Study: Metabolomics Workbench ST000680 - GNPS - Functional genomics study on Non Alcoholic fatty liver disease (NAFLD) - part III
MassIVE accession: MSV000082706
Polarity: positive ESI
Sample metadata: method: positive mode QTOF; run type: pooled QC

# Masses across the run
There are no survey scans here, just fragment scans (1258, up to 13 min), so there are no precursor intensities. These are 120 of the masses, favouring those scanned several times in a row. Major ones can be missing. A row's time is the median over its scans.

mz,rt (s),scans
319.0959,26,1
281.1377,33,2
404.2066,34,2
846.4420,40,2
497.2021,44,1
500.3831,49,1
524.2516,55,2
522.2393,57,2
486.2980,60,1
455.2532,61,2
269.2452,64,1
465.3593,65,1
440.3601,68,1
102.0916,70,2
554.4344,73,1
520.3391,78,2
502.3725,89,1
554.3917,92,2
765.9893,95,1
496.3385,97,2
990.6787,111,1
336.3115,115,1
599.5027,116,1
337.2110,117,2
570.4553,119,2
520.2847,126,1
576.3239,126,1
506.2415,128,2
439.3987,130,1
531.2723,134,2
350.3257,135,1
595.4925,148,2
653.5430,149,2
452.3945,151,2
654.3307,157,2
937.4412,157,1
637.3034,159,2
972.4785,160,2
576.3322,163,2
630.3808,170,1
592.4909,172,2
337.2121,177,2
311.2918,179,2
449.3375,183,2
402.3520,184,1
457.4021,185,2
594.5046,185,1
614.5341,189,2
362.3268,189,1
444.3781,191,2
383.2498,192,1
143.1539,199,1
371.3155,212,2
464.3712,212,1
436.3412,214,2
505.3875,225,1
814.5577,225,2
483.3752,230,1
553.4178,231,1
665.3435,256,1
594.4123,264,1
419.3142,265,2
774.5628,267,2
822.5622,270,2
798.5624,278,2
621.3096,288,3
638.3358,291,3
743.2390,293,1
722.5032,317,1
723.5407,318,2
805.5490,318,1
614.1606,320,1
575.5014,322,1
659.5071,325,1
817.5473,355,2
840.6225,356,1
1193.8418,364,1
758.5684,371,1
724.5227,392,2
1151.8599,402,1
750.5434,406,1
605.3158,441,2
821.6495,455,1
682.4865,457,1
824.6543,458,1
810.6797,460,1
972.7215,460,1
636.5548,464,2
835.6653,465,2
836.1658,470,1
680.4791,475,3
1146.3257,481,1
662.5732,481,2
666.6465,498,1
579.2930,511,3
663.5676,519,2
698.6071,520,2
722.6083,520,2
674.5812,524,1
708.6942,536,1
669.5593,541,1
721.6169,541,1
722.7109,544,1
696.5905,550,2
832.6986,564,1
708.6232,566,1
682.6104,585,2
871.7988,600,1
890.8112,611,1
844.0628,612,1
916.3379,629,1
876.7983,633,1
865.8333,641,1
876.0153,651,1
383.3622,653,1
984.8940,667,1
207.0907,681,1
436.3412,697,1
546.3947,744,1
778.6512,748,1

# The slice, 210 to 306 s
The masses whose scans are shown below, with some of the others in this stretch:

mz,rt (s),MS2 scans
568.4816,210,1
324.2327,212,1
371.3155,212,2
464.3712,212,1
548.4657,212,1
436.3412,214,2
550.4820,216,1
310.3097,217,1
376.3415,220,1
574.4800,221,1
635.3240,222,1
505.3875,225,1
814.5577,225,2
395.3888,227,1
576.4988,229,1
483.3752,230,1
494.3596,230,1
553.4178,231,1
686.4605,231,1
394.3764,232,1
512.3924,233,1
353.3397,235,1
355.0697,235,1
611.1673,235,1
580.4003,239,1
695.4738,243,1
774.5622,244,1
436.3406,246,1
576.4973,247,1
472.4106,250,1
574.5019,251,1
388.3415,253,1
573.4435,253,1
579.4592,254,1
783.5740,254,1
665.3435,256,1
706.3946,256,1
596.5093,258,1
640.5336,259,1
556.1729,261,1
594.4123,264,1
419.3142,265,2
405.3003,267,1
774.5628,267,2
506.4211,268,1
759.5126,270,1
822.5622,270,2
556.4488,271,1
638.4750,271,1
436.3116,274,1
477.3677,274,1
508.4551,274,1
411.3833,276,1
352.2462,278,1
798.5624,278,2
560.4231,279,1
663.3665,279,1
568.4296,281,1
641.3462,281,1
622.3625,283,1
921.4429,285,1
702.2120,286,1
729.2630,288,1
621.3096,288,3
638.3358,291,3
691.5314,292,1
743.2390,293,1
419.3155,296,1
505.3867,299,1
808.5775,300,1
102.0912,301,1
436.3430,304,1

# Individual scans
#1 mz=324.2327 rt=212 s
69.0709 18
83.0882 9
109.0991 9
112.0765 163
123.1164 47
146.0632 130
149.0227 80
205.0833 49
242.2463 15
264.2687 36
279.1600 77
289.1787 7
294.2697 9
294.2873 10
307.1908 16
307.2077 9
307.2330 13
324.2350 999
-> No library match. No confident formula. Small ions: 123.1164 C9H15+, 112.0765 C6H10NO+.

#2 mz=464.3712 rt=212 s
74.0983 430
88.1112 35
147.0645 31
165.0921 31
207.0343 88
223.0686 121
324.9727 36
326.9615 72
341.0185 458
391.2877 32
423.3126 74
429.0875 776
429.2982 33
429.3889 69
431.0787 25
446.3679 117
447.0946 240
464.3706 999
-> Likely siloxane background ion.

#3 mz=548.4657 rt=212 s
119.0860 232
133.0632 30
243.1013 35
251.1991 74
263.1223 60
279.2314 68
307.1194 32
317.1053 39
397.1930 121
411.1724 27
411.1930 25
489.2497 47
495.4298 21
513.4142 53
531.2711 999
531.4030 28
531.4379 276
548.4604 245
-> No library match. No confident formula. Mass differences fit NH3 to 531.4379. Small ions: 119.0860 C9H11+.

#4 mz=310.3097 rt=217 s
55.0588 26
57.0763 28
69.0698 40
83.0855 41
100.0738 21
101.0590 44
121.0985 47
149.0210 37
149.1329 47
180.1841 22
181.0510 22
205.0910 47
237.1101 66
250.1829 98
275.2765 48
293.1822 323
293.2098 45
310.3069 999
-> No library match. No confident formula. Small ions: 83.0855 C6H11+, 69.0698 C5H9+.

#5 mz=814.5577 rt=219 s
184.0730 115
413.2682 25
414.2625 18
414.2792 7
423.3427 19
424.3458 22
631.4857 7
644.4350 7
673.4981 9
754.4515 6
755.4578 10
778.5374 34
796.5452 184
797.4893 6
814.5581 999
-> Tentative composition C44H81NO10P+. Class: Glycerophospholipids.
Fragment ions: m/z 814.5581 C44H81NO10P+ (precursor) | m/z 796.5452 C44H79NO9P+ (H2O lost) | m/z 778.5374 C44H77NO8P+ (2 H2O lost) | m/z 184.0730 C5H15NO4P+

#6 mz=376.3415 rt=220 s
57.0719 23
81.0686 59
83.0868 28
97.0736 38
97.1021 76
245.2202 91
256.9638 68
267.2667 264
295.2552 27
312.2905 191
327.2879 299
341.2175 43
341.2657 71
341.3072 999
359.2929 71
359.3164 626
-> Composition C21H46NO4+; not identified further. This ion alone may not settle the call.
Fragment ions: m/z 359.3164 C21H43O4+ (NH3 lost) | m/z 327.2879 C20H39O3+ | m/z 312.2905 C19H38NO2+ | m/z 267.2667 C18H35O+

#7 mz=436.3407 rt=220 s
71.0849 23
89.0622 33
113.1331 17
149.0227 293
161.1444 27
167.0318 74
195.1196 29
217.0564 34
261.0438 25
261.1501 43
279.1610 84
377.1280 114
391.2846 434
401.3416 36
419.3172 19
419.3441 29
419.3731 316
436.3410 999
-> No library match. No confident formula. Mass differences fit C2H7N to 391.2846. Small ions: 71.0849 C5H11+.

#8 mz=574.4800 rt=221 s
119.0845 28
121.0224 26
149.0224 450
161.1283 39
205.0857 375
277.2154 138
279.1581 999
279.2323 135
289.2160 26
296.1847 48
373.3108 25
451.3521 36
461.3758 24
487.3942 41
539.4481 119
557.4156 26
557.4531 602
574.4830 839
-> Tentative composition C36H64NO4+.
Fragment ions: m/z 574.4830 C36H64NO4+ (precursor) | m/z 557.4531 C36H61O4+ (NH3 lost) | m/z 539.4481 C36H59O3+ (H2O + NH3 lost) | m/z 296.1847 C16H26NO4+ | m/z 279.2323 C18H31O2+ | m/z 279.1581 C16H23O4+ | m/z 277.2154 C18H29O2+ | m/z 205.0857 C12H13O3+ | m/z 149.0224 C8H5O3+

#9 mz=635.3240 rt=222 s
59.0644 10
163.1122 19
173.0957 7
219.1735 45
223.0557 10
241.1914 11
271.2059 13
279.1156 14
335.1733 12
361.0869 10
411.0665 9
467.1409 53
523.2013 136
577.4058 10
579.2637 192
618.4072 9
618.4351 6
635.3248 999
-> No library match. No confident formula. Mass differences fit C4H8 to 579.2637. Small ions: 163.1122 C11H15O+.

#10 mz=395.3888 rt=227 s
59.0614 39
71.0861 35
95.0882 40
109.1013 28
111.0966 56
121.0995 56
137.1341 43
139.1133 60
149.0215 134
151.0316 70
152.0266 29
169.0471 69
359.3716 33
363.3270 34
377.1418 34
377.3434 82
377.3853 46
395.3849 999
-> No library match. No confident formula. Small ions: 109.1013 C8H13+, 71.0861 C5H11+.

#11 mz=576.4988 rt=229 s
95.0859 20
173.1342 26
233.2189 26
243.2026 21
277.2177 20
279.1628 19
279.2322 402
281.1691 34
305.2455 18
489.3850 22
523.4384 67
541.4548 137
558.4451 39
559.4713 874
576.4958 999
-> C36H66NO4+; most likely C36H62O4 as [M+NH4]+. No structure assigned.
Fragment ions: m/z 576.4958 C36H66NO4+ (precursor) | m/z 559.4713 C36H63O4+ (NH3 lost) | m/z 279.2322 C18H31O2+

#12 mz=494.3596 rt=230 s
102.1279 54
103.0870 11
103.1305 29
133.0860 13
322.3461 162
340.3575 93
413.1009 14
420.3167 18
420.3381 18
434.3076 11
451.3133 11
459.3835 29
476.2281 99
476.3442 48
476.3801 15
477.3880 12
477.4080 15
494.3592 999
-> Likely the lipid LPE O-20:1 (C25H52NO6P, [M+H]+).
Fragment ions: m/z 494.3592 C25H53NO6P+ (precursor) | m/z 340.3575 C22H46NO+ (C3H7O5P lost) | m/z 322.3461 C22H44N+ (C3H9O6P lost) | m/z 102.1279 C6H16N+

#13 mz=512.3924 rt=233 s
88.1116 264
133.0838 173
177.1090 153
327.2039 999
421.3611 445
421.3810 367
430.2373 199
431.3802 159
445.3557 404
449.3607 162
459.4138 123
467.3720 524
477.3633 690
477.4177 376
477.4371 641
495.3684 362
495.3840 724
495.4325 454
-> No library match. No confident formula. Mass differences fit NH3 to 495.3684, CH3NO to 467.3720. Small ions: 88.1116 C5H14N+.

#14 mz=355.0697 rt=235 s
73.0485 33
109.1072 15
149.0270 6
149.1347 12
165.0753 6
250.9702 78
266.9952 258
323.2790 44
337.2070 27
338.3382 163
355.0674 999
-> Likely siloxane background ion.

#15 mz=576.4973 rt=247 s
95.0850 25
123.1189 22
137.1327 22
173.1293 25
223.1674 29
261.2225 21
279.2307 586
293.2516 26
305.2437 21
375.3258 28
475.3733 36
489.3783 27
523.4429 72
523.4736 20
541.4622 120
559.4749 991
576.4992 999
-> C36H66NO4+; most likely C36H62O4 as [M+NH4]+. No structure assigned.

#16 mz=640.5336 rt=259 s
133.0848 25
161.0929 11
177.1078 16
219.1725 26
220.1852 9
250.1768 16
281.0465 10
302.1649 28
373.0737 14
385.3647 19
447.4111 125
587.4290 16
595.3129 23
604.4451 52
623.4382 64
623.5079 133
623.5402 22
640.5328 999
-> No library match. No confident formula. Mass differences fit NH3 to 623.5079.

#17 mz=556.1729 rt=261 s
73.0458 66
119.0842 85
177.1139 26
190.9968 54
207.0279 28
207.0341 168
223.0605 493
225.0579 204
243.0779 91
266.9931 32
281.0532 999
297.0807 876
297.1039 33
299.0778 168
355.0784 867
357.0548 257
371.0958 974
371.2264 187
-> Likely siloxane background ion.

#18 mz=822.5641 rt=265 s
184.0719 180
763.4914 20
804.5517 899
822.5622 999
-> Likely the lipid PC 38:6;O (C46H80NO9P, [M+H]+).
Fragment ions: m/z 822.5622 C46H81NO9P+ (precursor) | m/z 804.5517 C46H79NO8P+ (H2O lost)

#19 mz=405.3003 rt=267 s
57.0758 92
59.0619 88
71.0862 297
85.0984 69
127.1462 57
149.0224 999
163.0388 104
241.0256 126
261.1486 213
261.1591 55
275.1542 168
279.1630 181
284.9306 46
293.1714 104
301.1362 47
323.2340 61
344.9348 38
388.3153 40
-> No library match. Formula candidates: C25H41O4+ 0.26. Small ions: 71.0862 C5H11+.

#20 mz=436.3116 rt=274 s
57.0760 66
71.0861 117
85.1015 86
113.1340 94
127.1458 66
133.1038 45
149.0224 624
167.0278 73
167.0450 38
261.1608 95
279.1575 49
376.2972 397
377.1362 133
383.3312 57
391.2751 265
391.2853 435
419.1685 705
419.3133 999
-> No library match. No confident formula. Small ions: 85.1015 C6H13+, 71.0861 C5H11+.

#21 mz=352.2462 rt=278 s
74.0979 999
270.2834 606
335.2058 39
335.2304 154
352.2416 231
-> Tentative composition C20H34NO4+. A better scan would help confirm this.

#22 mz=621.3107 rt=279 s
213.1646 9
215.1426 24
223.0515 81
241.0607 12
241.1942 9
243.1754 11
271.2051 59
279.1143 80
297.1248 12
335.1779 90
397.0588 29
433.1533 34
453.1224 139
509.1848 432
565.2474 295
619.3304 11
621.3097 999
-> C33H51O7P2+; most likely C33H50O7P2 as [M+H]+. No structure assigned. Class: Benzene and substituted derivatives.
Fragment ions: m/z 621.3097 C33H51O7P2+ (precursor) | m/z 565.2474 C29H43O7P2+ (C4H8 lost) | m/z 509.1848 C25H35O7P2+ (C8H16 lost) | m/z 453.1224 C21H27O7P2+ (C12H24 lost) | m/z 433.1533 C19H31O7P2+ (C14H20 lost) | m/z 397.0588 C17H19O7P2+ | m/z 279.1143 C15H20O3P+ | m/z 271.2051 C19H27O+ | m/z 223.0515 C11H12O3P+ | m/z 215.1426 C15H19O+

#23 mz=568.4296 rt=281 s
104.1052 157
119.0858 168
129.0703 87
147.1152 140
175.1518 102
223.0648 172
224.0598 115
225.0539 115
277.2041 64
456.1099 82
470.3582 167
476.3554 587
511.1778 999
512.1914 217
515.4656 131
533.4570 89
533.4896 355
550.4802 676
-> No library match. No confident formula. Small ions: 129.0703 C10H9+, 119.0858 C9H11+.

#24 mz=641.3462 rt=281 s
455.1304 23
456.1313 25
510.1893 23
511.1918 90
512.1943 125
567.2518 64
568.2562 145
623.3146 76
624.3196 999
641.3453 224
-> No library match. Formula candidates: C28H53N2O14+ 0.33; C26H54N2NaO14+ 0.10. Mass differences fit NH3 to 624.3196.

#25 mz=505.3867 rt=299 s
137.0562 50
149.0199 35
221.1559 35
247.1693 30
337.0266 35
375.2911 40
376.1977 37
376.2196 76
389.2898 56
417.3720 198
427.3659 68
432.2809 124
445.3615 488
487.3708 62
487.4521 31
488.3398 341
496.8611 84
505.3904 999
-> Tentative composition C31H53O5+.

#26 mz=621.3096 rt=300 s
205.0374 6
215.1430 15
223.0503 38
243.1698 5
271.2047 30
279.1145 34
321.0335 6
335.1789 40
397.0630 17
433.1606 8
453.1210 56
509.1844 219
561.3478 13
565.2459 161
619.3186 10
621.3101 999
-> C33H51O7P2+; most likely C33H50O7P2 as [M+H]+. No structure assigned. Class: Benzene and substituted derivatives.
Fragment ions: m/z 621.3101 C33H51O7P2+ (precursor) | m/z 565.2459 C29H43O7P2+ (C4H8 lost) | m/z 509.1844 C25H35O7P2+ (C8H16 lost) | m/z 453.1210 C21H27O7P2+ (C12H24 lost) | m/z 335.1789 C26H23+ | m/z 279.1145 C15H20O3P+ | m/z 271.2047 C19H27O+ | m/z 215.1430 C15H19O+

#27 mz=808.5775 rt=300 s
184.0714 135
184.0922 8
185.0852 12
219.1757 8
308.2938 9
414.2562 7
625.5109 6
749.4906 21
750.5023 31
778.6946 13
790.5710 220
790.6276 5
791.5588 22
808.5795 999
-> C46H83NO8P+; most likely C46H82NO8P as [M+H]+. No structure assigned. Class: Glycerophospholipids.
Fragment ions: m/z 808.5795 C46H83NO8P+ (precursor) | m/z 791.5588 C46H80O8P+ (NH3 lost) | m/z 790.5710 C46H81NO7P+ (H2O lost) | m/z 750.5023 C42H73NO8P+ (C4H10 lost)

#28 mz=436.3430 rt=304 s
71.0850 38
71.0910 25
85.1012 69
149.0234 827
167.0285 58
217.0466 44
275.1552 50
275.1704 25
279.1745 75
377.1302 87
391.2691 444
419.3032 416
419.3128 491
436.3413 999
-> Tentative composition C26H46NO4+. A better scan would help confirm this.
Fragment ions: m/z 436.3413 C26H46NO4+ (precursor) | m/z 419.3128 C26H43O4+ (NH3 lost) | m/z 149.0234 C8H5O3+ | m/z 85.1012 C6H13+ | m/z 71.0850 C5H11+

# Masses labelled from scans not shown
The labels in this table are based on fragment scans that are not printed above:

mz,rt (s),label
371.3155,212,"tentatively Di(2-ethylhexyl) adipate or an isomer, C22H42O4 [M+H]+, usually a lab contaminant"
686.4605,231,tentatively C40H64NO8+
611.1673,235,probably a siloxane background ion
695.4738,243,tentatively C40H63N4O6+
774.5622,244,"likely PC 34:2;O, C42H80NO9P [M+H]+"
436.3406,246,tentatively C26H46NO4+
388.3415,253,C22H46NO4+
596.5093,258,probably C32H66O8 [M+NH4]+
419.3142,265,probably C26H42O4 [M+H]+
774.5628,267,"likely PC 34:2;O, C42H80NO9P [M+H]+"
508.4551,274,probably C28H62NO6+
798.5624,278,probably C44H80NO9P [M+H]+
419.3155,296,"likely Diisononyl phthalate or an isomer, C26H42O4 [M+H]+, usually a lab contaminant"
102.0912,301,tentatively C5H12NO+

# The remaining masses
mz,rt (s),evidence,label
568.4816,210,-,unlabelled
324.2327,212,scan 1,unlabelled
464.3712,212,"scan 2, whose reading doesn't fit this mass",unlabelled
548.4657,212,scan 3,unlabelled
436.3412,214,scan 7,unlabelled
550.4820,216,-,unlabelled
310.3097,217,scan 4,unlabelled
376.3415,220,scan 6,probably C21H46NO4+
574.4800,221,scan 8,tentatively C36H64NO4+
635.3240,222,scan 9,unlabelled
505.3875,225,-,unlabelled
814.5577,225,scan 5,tentatively C44H81NO10P+
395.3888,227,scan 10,unlabelled
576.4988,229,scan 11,probably C36H62O4 [M+NH4]+
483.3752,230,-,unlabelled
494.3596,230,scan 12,"likely LPE O-20:1, C25H52NO6P [M+H]+"
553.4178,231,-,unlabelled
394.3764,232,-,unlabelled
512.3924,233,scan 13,unlabelled
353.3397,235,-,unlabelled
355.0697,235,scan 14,probably a siloxane background ion
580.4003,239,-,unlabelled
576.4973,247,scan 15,probably C36H62O4 [M+NH4]+
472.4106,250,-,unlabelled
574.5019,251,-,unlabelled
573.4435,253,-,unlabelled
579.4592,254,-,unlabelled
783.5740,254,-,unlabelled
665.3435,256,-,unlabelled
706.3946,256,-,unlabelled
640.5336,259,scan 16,unlabelled
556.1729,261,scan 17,probably a siloxane background ion
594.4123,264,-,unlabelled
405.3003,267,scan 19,unlabelled
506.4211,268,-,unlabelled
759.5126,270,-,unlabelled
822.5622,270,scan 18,"likely PC 38:6;O, C46H80NO9P [M+H]+"
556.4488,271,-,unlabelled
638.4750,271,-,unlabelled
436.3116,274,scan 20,unlabelled
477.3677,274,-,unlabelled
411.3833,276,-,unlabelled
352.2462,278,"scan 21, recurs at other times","tentatively C20H34NO4+ (perhaps background, or a peak's tail)"
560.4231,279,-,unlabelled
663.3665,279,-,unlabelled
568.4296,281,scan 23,unlabelled
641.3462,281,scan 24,unlabelled
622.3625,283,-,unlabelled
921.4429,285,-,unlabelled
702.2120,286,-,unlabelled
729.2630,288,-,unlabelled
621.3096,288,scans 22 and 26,probably C33H50O7P2 [M+H]+
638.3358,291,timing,probably [M+NH4]+ of the molecule that gives 621.3096 (C33H50O7P2)
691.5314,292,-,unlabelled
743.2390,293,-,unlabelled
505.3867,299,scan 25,tentatively C31H53O5+
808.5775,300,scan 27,probably C46H82NO8P [M+H]+
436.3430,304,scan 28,tentatively C26H46NO4+

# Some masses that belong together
- At 288 s, 2 masses probably come from one molecule, C33H50O7P2: 621.3096 [M+H]+ and 638.3358 [M+NH4]+.